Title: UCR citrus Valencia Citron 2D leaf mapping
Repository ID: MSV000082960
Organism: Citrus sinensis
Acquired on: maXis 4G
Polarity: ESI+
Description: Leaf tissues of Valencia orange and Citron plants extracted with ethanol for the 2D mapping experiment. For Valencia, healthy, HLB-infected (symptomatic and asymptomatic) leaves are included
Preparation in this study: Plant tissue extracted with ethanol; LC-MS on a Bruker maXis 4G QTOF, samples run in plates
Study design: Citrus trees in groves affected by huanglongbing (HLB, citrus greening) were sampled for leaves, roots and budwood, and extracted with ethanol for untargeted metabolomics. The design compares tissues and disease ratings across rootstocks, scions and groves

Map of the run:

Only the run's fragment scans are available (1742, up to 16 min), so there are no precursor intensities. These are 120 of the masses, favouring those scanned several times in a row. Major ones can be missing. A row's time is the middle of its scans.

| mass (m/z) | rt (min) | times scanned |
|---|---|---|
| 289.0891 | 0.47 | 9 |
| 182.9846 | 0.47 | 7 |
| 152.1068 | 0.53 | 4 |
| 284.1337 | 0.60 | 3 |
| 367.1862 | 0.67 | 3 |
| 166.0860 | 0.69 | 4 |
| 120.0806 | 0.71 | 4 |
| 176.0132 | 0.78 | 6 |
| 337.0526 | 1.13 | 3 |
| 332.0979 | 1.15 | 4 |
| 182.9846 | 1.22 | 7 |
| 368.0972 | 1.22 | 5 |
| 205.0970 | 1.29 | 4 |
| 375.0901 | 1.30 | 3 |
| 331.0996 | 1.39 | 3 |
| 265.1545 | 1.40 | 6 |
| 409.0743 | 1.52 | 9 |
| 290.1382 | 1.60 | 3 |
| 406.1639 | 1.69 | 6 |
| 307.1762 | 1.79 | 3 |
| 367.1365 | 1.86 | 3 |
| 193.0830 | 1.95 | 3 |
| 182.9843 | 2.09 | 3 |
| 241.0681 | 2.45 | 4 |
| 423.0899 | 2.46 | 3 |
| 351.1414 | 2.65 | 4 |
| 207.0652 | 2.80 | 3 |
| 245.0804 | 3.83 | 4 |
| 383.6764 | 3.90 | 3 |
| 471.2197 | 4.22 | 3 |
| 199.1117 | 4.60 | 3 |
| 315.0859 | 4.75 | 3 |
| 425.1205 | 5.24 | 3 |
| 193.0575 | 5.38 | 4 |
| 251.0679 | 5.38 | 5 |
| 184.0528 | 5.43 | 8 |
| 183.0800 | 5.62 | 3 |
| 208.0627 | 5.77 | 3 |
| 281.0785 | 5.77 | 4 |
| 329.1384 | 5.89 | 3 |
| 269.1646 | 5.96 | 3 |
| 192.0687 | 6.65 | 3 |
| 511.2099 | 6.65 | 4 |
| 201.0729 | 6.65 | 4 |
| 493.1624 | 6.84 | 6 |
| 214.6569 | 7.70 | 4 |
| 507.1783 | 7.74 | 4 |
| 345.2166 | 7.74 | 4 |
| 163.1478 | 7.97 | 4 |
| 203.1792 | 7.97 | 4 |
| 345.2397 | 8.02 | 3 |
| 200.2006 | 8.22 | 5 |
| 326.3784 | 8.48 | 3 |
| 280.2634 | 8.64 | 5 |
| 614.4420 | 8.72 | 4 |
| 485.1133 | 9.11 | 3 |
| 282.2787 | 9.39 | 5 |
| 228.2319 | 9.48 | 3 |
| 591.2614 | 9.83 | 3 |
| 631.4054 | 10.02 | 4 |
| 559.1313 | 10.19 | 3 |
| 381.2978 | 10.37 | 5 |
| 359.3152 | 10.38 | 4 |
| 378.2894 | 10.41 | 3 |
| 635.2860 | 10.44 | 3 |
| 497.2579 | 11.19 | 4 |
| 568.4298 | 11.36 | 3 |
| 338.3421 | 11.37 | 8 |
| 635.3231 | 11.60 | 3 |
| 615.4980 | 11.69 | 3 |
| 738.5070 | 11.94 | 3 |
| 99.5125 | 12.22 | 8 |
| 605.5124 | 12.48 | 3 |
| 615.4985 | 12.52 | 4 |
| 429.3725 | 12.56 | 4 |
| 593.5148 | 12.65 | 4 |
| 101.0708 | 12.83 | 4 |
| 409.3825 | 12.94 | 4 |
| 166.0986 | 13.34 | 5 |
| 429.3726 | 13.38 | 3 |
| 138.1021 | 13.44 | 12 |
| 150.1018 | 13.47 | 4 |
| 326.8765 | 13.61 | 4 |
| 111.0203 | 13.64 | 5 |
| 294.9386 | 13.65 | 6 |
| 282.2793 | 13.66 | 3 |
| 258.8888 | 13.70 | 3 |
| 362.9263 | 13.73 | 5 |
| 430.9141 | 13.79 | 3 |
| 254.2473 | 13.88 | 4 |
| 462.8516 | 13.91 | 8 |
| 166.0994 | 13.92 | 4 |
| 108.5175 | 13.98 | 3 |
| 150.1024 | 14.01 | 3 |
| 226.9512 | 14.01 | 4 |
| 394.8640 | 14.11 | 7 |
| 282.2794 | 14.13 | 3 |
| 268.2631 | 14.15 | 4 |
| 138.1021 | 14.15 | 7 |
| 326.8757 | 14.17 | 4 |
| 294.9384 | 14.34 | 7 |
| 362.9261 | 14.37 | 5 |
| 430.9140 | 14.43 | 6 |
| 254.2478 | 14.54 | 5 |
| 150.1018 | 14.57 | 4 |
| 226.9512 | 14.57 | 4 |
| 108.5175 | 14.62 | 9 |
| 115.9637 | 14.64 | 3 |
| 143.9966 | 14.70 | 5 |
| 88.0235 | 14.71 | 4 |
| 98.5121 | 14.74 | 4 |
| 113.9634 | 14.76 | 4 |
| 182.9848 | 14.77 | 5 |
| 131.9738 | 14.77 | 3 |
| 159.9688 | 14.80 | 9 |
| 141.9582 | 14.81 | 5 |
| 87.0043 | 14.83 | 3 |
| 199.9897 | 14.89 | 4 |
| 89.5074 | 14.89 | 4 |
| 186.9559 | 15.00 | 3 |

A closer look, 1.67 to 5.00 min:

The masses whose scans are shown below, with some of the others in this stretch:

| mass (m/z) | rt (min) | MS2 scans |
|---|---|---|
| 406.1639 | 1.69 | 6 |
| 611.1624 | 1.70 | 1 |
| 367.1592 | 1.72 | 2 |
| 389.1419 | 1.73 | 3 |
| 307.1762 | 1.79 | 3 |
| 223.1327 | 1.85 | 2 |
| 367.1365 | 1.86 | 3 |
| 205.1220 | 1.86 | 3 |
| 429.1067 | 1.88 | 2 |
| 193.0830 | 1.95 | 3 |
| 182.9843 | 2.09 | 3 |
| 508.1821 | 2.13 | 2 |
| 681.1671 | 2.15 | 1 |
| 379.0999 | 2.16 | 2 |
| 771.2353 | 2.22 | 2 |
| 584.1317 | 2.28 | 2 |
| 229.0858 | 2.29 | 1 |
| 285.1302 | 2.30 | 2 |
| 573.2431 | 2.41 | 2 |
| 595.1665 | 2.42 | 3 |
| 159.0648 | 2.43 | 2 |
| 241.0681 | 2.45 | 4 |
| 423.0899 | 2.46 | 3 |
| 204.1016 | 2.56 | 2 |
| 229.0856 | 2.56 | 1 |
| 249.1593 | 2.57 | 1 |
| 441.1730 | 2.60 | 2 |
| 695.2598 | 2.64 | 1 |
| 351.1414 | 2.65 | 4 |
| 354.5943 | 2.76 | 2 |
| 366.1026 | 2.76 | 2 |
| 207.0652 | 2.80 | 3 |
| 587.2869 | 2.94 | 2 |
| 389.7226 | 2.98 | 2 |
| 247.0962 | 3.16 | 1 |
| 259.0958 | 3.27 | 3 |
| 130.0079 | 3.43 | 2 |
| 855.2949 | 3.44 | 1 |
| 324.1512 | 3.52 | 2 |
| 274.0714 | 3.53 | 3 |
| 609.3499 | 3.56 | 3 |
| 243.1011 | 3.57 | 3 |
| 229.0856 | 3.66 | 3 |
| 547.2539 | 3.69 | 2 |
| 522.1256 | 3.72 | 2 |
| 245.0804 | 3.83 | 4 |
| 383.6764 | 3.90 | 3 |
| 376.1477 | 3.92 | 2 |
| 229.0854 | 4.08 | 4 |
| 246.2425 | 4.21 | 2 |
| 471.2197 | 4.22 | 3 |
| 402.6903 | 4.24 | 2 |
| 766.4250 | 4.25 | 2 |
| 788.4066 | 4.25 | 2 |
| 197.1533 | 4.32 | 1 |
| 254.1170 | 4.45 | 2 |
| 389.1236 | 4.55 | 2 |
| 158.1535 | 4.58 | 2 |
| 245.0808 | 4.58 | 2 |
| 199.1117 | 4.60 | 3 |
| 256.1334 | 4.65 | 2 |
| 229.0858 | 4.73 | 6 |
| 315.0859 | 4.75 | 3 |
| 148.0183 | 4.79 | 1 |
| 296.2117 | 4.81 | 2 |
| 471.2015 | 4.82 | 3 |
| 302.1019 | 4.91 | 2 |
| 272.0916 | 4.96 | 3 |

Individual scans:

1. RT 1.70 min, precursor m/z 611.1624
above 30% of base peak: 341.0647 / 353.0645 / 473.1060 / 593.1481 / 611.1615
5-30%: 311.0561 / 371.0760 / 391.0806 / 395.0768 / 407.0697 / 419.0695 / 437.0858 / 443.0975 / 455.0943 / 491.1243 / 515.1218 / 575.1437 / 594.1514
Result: Level 3: C27H30O16 | [M+H]+ | Luteolin 6-C-glucoside 8-C-arabinoside or isomer | O=c1cc(-c2ccc(O)c(O)c2)oc2c(C3OC(CO)C(O)C(O)C3O)c(O)c(C3OC(CO)C(O)C(O)C3O)c(O)c12. Class: Flavonoids.

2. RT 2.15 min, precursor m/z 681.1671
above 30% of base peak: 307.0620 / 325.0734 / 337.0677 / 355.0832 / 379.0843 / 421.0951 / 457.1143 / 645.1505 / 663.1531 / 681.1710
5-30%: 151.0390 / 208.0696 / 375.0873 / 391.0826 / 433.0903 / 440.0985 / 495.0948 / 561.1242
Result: C30H33O18+; most likely C30H32O18 as [M+H]+. No structure assigned.
Chance of each structure for C30H32O18 [M+H]+: O=C(O)CC(=O)OCC1OC(c2c(O)c(C3OC(CO)C(O)C(O)C3O)c3oc(-c4ccc(O)cc4)cc(=O)c3c2O)C(O)C(O)C1O (in silico), p=8%; O=C(O)CC(=O)OCC1OC(c2c(O)c(C3OC(CO)C(O)C(O)C3O)c(O)c3c(=O)cc(-c4ccc(O)cc4)oc23)C(O)C(O)C1O (in silico), p=5%; not listed, p=87%

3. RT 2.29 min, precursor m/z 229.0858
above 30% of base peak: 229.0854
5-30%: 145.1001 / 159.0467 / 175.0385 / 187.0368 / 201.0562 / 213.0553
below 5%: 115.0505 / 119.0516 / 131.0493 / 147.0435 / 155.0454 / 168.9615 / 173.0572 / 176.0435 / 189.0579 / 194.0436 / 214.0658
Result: Ion formula C14H13O3+; adduct and structure open. Likely class: Coumarins and derivatives.
Chance of each structure: angenomalin, C=C(C)C1Cc2c(ccc3ccc(=O)oc23)O1 as [M+H]+, p=15%; Marmesin, CC(C)(O)C1Cc2cc3ccc(=O)oc3cc2O1 as [M+H-H2O]+, p=8%; 2-prop-1-en-2-yl-2,3-dihydrofuro[2,3-g]chromen-6-one, C=C(C)C1Cc2cc3oc(=O)ccc3cc2O1 as [M+H]+, p=6%; not listed, p=71%

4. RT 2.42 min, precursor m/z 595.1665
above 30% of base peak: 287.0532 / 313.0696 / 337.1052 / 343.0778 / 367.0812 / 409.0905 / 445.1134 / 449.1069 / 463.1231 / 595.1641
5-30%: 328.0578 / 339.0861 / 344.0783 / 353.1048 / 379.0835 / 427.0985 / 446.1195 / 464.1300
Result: Ion formula C27H31O15+; adduct and structure open.

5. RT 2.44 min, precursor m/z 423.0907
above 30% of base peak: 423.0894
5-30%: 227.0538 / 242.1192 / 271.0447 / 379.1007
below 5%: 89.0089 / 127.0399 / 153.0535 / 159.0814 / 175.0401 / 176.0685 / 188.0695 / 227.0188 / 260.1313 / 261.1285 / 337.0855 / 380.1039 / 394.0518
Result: C17H20NaO11+; most likely C17H20O11 as [M+Na]+. No structure assigned.

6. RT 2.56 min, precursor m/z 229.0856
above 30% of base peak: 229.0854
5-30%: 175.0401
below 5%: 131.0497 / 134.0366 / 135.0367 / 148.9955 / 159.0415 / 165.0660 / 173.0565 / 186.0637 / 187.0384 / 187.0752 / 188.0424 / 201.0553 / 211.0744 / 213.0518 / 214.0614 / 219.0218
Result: Ion formula C14H13O3+; adduct and structure open.

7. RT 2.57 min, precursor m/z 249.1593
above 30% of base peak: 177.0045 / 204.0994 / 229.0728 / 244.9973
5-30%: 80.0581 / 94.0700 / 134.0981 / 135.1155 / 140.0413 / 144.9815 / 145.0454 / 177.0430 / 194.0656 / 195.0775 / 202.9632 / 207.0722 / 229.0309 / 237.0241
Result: Best ion formula, uncertain: C14H21N2O2+. This scan alone may not settle the call. Much of the strong signal is not assigned to this ion.

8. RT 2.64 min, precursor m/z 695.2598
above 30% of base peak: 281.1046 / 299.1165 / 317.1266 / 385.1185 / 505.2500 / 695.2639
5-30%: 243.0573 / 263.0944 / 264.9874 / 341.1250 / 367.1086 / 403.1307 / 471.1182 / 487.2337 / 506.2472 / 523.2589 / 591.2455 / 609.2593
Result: Neutral losses: C3H2O3 to 609.2593. Formula candidates: C27H43N4O17+, score 0.08. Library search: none.

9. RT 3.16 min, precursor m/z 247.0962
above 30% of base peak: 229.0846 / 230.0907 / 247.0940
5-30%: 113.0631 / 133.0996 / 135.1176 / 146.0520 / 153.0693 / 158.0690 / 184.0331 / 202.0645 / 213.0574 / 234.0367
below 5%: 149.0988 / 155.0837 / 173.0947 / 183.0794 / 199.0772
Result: Ion formula C14H15O4+; adduct and structure open.
Chance of each structure for C14H14O4 [M+H]+: Marmesin, CC(C)(O)C1Cc2cc3ccc(=O)oc3cc2O1, p=7%; Aegelinol, CC1(C)Oc2cc3oc(=O)ccc3cc2CC1O, p=5%; not listed, p=88%

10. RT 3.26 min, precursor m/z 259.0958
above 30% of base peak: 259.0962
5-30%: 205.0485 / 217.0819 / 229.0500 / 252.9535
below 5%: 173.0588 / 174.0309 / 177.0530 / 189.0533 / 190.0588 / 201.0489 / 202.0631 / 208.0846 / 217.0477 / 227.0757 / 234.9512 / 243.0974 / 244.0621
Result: Ion formula C15H15O4+; adduct and structure open.

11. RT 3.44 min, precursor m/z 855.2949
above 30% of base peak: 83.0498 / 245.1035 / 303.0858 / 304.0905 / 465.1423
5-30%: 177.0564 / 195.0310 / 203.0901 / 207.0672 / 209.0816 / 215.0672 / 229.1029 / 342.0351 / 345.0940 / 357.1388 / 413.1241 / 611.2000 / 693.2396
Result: C39H51O21+; most likely C39H50O21 as [M+H]+. No structure assigned.

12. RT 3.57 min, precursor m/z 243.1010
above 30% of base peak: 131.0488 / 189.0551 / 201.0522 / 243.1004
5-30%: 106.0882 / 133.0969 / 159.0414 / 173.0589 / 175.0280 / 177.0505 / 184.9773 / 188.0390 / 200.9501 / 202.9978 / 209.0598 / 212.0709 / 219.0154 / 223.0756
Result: Ion formula C15H15O3+; adduct and structure open. Likely class: Coumarins and derivatives.
Chance of each structure: Auraptenol, C=C(C)C(O)Cc1c(OC)ccc2ccc(=O)oc12 as [M+H-H2O]+, p=18%; Isomeranzin, COc1ccc2ccc(=O)oc2c1CC(=O)C(C)C as [M+H-H2O]+, p=4%; Meranzin, COc1ccc2ccc(=O)oc2c1CC(O)C(C)(C)O as [M+H-2H2O]+, p=4%; not listed, p=74%

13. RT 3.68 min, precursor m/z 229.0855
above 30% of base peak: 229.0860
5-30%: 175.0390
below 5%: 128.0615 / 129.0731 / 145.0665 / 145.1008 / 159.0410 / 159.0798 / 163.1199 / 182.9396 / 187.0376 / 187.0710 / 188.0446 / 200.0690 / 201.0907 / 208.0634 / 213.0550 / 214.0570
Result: Ion formula C14H13O3+; adduct and structure open.

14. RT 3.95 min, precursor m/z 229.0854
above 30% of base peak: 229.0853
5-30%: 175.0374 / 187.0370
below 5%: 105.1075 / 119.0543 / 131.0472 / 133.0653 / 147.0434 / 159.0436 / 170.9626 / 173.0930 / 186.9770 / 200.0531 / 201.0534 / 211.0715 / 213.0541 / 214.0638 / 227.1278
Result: C14H13O3+; most likely C14H12O3 as [M+H]+. No structure assigned.
Chance of each structure for C14H12O3 [M+H]+: Seselin, CC1(C)C=Cc2c(ccc3ccc(=O)oc23)O1, p=18%; Xanthyletin, CC1(C)C=Cc2cc3ccc(=O)oc3cc2O1, p=11%; not listed, p=71%

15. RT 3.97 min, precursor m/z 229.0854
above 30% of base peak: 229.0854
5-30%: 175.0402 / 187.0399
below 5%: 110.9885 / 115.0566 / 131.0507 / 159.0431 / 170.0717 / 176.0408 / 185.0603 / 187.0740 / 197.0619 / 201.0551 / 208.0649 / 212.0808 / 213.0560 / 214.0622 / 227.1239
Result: Ion formula C14H13O3+; adduct and structure open. Likely class: Coumarins and derivatives.

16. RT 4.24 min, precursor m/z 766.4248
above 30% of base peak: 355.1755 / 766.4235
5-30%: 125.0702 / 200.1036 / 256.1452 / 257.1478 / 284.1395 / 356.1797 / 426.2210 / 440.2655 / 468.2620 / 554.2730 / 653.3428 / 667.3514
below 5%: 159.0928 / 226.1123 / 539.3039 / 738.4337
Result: C38H56N9O8+; most likely C38H55N9O8 as [M+H]+. No structure assigned. Likely class: Carboxylic acids and derivatives.

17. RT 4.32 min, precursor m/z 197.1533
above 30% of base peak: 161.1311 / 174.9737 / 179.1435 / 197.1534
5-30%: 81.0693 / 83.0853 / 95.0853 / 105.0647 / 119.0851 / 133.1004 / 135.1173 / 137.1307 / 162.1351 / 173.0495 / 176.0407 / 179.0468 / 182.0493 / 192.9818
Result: Ion formula C12H21O2+; adduct and structure open.
Chance of each structure for C12H20O2 [M+H]+: 6-Dodecen-4-olide, CCCCCC=CCC1CCC(=O)O1, p=24%; CC1(C)CCC(C)(C)C2OC(=O)CC21, p=12%; 6,8,8,9-tetramethyl-2-oxabicyclo[4.2.1]nonan-3-one, CC1C2OC(=O)CCC1(C)CC2(C)C, p=11%; 9-butyl-1-oxaspiro[4.4]nonan-2-one, CCCCC1CCCC12CCC(=O)O2, p=7%; not listed, p=46%

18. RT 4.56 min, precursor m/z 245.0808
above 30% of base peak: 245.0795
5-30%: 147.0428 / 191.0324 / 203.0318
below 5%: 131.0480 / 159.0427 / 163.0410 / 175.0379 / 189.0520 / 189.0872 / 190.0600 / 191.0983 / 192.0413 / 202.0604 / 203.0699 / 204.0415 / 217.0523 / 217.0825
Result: C14H13O4+; most likely C14H12O4 as [M+H]+. No structure assigned. Likely class: Coumarins and derivatives.

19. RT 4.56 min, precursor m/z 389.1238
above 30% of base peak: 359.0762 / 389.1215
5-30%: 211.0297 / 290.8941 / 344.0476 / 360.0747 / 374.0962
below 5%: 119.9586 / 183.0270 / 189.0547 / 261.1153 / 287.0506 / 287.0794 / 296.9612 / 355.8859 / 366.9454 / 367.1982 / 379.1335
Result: C20H21O8+; most likely C20H20O8 as [M+H]+. No structure assigned. Likely class: Flavonoids.
Chance of each structure for C20H20O8 [M+H]+: 5-Demethylnobiletin, COc1ccc(-c2cc(=O)c3c(O)c(OC)c(OC)c(OC)c3o2)cc1OC, p=6%; 3'-Demethylnobiletin, COc1ccc(-c2cc(=O)c3c(OC)c(OC)c(OC)c(OC)c3o2)cc1O, p=4%; 4'-hydroxy-3',5,6,7,8-pentamethoxyflavone, COc1cc(-c2cc(=O)c3c(OC)c(OC)c(OC)c(OC)c3o2)ccc1O, p=4%; not listed, p=86%

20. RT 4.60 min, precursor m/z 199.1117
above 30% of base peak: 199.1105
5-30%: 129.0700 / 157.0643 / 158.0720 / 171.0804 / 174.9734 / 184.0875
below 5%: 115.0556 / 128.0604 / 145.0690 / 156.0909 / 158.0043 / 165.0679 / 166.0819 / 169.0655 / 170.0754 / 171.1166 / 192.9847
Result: Ion formula C14H15O+; adduct and structure open.

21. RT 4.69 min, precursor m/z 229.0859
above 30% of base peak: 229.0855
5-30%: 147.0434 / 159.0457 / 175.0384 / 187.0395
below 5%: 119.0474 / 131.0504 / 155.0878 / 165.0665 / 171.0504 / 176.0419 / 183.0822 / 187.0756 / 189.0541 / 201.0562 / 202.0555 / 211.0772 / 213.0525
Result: Ion formula C14H13O3+; adduct and structure open. Likely class: Coumarins and derivatives.

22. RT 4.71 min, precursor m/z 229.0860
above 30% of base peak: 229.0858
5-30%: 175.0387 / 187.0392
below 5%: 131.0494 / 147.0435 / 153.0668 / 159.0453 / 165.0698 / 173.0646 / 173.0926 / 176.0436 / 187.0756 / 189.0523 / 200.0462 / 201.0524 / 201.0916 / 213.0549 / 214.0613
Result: Ion formula C14H13O3+; adduct and structure open.

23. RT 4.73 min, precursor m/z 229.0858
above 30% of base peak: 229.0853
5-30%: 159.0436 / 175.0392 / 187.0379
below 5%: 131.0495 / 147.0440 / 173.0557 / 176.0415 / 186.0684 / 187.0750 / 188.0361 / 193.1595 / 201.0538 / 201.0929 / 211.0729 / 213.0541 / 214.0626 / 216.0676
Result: Ion formula C14H13O3+; adduct and structure open.

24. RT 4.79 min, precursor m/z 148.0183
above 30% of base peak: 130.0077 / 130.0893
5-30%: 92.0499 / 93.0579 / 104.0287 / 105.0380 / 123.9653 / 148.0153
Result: Neutral losses: H2O to 130.0077, CO2 to 104.0287. No formula scored well. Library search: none.

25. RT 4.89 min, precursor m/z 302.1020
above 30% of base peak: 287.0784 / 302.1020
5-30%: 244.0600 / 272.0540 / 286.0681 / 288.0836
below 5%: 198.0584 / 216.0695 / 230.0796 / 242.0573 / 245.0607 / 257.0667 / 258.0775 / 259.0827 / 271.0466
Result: C16H16NO5+; most likely C16H15NO5 as [M+H]+. No structure assigned.
Chance of each structure for C16H15NO5 [M+H]+: Citpressine I, COc1cc(O)c2c(=O)c3ccc(O)c(OC)c3n(C)c2c1, p=32%; grandisine I, COc1cc(O)c2c(=O)c3ccc(OC)c(O)c3n(C)c2c1, p=9%; not listed, p=59%

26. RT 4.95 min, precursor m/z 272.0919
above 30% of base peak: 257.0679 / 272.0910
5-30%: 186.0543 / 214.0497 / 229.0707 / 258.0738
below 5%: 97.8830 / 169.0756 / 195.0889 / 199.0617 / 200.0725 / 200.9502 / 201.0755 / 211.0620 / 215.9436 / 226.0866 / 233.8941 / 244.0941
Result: C15H14NO4+; most likely C15H13NO4 as [M+H]+. No structure assigned.
Chance of each structure for C15H13NO4 [M+H]+: 6,8-dimethoxy-3-methyl-9H-carbazole-1,4-dione, COc1cc(OC)c2[nH]c3c(c2c1)C(=O)C(C)=CC3=O, p=10%; 5,7-dimethoxy-3-methyl-9H-carbazole-1,4-dione, COc1cc(OC)c2c3c([nH]c2c1)C(=O)C=C(C)C3=O, p=7%; 3,6-dimethoxy-2-methyl-9H-carbazole-1,4-dione, COC1=C(C)C(=O)c2[nH]c3ccc(OC)cc3c2C1=O, p=4%; 8-hydroxy-3,7-dimethoxy-4-methylindeno[1,2-b]pyridin-5-one, COc1cc2c(cc1O)-c1ncc(OC)c(C)c1C2=O, p=3%; not listed, p=76%

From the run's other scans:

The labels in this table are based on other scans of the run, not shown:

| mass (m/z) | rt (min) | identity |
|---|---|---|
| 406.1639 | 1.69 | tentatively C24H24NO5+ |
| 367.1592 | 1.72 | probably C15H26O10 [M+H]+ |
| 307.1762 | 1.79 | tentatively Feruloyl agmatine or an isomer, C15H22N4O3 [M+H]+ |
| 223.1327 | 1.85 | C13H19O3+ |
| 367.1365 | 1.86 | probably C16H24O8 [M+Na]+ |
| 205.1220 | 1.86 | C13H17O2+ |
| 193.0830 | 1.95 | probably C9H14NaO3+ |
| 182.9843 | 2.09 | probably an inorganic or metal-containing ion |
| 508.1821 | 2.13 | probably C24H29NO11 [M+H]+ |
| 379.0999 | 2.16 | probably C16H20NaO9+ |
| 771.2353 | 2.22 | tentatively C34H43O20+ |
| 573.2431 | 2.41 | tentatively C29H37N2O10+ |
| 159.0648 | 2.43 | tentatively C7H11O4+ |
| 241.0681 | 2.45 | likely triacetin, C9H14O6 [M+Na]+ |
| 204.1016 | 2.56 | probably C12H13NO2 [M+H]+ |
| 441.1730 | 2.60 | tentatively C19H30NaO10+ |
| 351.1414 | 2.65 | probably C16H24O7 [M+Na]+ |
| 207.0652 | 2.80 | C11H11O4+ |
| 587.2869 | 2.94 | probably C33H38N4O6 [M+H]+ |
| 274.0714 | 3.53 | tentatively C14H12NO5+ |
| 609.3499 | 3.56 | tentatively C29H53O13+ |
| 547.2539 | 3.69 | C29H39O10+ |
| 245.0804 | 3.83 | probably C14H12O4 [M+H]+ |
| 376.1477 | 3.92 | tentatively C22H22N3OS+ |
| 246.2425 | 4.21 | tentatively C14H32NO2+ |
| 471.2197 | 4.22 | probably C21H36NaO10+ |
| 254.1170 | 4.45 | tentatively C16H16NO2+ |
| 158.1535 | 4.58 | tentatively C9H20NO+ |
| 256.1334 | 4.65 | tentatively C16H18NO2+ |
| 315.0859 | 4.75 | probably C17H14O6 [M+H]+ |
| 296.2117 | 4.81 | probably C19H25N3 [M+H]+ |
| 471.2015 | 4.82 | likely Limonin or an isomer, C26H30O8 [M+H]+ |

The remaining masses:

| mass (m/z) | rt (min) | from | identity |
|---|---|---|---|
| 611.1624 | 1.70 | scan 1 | tentatively Luteolin 6-C-glucoside 8-C-arabinoside or an isomer, C27H30O16 [M+H]+ |
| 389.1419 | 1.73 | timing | probably [M+Na]+ of the molecule that gives 367.1592 (C15H26O10) |
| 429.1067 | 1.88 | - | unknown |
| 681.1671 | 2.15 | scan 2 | probably C30H32O18 [M+H]+ |
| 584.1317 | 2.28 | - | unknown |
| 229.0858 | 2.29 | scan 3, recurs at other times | C14H13O3+ (perhaps background, or a peak's tail) |
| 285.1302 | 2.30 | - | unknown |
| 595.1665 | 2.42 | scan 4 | C27H31O15+ |
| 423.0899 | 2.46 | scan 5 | probably C17H20O11 [M+Na]+ |
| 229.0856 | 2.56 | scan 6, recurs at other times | C14H13O3+ (perhaps background, or a peak's tail) |
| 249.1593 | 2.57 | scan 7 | tentatively C14H21N2O2+ (the spectrum may be mixed) |
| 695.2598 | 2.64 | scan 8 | unknown |
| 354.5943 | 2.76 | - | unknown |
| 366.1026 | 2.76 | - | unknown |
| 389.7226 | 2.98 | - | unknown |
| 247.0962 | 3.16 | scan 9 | C14H15O4+ |
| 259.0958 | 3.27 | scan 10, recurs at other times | C15H15O4+ (perhaps background, or a peak's tail) |
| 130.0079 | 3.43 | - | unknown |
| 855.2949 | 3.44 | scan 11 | probably C39H50O21 [M+H]+ |
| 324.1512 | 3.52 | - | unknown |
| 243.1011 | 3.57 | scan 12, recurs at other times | C15H15O3+ (perhaps background, or a peak's tail) |
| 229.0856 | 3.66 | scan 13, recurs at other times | C14H13O3+ (perhaps background, or a peak's tail) |
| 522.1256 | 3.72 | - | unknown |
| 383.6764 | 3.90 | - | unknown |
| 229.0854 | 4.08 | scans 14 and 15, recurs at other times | probably C14H12O3 [M+H]+ (perhaps background, or a peak's tail) |
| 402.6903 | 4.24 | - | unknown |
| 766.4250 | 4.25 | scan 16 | probably C38H55N9O8 [M+H]+ |
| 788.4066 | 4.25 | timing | probably [M+Na]+ of the molecule that gives 766.4250 (C38H55N9O8) |
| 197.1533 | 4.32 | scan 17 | C12H21O2+ |
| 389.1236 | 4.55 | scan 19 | probably C20H20O8 [M+H]+ |
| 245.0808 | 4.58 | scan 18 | probably C14H12O4 [M+H]+ |
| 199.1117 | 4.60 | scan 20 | C14H15O+ |
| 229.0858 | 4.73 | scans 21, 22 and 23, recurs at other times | C14H13O3+ (perhaps background, or a peak's tail) |
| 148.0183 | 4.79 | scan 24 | unknown |
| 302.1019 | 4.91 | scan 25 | probably C16H15NO5 [M+H]+ |
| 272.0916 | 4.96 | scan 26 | probably C15H13NO4 [M+H]+ |

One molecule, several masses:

- At 1.72 min, 2 masses probably come from one molecule, C15H26O10: 367.1592 [M+H]+ and 389.1419 [M+Na]+.
- At 4.25 min, 2 masses probably come from one molecule, C38H55N9O8: 766.4250 [M+H]+ and 788.4066 [M+Na]+.